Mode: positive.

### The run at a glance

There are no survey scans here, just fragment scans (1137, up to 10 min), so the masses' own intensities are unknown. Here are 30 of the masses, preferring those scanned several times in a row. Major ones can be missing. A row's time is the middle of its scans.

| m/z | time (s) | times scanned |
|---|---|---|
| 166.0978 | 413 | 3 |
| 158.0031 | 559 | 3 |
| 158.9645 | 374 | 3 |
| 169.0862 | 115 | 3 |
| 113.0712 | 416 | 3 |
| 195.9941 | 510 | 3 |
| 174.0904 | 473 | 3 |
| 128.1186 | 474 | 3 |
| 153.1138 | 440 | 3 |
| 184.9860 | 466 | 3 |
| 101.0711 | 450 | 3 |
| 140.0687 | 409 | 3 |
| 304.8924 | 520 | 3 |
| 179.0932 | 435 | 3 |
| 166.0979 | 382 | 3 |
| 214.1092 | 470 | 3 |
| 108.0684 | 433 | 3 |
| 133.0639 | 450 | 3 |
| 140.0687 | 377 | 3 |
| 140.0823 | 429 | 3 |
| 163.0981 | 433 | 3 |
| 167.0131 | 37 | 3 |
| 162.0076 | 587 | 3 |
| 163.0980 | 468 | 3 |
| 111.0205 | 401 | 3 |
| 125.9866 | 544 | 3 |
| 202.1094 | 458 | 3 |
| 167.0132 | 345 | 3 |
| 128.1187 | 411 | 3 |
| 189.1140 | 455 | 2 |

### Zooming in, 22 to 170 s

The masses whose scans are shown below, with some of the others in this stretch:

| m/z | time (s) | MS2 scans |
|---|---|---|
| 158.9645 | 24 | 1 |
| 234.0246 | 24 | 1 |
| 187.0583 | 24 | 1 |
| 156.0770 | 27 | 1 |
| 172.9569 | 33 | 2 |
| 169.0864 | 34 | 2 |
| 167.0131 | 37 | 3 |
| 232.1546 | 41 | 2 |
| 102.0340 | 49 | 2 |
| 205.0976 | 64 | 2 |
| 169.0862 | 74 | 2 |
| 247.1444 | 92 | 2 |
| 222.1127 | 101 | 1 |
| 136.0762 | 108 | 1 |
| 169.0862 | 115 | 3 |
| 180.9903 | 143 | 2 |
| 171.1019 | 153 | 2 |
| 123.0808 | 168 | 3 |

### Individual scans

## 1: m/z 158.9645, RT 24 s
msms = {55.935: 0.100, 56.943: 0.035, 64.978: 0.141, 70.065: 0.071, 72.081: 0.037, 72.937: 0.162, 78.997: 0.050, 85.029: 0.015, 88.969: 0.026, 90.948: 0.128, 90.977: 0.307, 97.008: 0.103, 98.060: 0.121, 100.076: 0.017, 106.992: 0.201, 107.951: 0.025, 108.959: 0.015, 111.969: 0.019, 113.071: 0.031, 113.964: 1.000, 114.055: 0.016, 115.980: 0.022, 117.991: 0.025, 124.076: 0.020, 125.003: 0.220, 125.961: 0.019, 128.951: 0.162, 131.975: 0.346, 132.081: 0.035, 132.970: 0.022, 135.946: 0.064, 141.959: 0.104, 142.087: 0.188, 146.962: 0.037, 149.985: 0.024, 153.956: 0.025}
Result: Likely salt cluster ion. Estimated probability 0.80.

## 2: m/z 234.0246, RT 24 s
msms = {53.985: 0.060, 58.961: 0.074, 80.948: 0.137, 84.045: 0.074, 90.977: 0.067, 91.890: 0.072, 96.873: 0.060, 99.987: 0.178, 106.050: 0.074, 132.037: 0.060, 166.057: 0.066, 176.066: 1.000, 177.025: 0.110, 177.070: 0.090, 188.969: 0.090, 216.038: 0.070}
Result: No confident formula. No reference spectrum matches.

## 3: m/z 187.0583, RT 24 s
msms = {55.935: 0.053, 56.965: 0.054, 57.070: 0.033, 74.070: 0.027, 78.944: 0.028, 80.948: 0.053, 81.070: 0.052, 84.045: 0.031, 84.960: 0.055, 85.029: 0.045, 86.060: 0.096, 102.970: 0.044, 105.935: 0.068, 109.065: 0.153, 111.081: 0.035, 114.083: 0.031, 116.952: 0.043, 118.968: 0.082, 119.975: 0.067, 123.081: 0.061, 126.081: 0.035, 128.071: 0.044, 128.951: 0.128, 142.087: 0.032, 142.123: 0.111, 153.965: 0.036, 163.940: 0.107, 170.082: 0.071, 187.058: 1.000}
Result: Tentative composition C6H12NaO5+. This spectrum alone may not be enough to confirm it.

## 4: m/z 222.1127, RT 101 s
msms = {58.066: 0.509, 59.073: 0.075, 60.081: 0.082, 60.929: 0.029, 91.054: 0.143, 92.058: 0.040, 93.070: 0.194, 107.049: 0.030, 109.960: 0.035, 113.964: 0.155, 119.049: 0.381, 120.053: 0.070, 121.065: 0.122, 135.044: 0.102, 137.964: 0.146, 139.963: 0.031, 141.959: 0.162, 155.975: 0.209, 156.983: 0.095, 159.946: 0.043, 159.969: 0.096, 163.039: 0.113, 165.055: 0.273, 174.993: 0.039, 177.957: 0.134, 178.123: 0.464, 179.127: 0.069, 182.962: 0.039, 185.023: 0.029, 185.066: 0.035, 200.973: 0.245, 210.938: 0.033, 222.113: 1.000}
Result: Composition C12H16NO3+; not identified further. Estimated probability 1.00.
Assigned peaks:
58.066 C3H8N+ (C9H8O3 lost)
60.081 C3H10N+ (C9H6O3 lost)
91.054 C7H7+ (C5H9NO3 lost)
93.070 C7H9+ (C5H7NO3 lost)
107.049 C7H7O+ (C5H9NO2 lost)
119.049 C8H7O+ (C4H9NO2 lost)
121.065 C8H9O+ (C4H7NO2 lost)
135.044 C8H7O2+ (C4H9NO lost)
163.039 C9H7O3+ (C3H9N lost)
165.055 C9H9O3+ (C3H7N lost)
178.123 C11H16NO+ (CO2 lost)
222.113 C12H16NO3+ precursor

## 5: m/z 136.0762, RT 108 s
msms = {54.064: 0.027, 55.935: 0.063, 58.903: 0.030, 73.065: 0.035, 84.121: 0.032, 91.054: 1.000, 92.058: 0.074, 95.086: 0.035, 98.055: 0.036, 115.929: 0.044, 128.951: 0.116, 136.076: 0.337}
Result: Composition C8H10NO+; not identified further. Estimated probability 0.99. Class: Benzene and substituted derivatives.
Assigned peaks:
91.054 C7H7+ (CH3NO lost)
136.076 C8H10NO+ precursor

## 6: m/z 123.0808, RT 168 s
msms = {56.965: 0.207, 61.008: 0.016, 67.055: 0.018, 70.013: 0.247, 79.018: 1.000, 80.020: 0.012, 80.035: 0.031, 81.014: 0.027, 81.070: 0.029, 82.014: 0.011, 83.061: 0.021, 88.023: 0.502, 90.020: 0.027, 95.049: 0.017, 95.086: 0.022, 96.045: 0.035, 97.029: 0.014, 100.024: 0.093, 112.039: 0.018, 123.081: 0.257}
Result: Ion C8H11O+, likely [M+H]+ of C8H10O; structure open. Estimated probability 0.99.
Assigned peaks:
79.018 C5H3O+ (C3H8 lost)
123.081 C8H11O+ precursor

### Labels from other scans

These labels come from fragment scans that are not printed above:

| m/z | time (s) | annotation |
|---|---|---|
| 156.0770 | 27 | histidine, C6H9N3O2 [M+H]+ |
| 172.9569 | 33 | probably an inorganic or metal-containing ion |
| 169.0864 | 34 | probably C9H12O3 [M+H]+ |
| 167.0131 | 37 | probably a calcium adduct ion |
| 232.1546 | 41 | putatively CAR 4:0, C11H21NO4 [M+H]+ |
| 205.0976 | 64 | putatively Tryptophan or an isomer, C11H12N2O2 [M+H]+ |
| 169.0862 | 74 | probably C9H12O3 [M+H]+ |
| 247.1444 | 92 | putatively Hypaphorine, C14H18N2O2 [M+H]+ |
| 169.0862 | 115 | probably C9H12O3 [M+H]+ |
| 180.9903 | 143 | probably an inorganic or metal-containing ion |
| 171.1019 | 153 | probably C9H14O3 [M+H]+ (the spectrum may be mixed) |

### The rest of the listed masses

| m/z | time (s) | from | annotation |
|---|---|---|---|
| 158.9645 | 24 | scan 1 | probably a salt cluster ion |
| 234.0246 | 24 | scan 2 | unlabelled |
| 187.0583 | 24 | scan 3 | tentatively C6H12NaO5+ |
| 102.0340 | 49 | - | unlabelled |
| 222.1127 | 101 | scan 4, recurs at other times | C12H16NO3+ (perhaps background, or a peak's tail) |
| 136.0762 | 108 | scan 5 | C8H10NO+ |
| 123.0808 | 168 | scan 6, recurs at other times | probably C8H10O [M+H]+ (perhaps background, or a peak's tail) |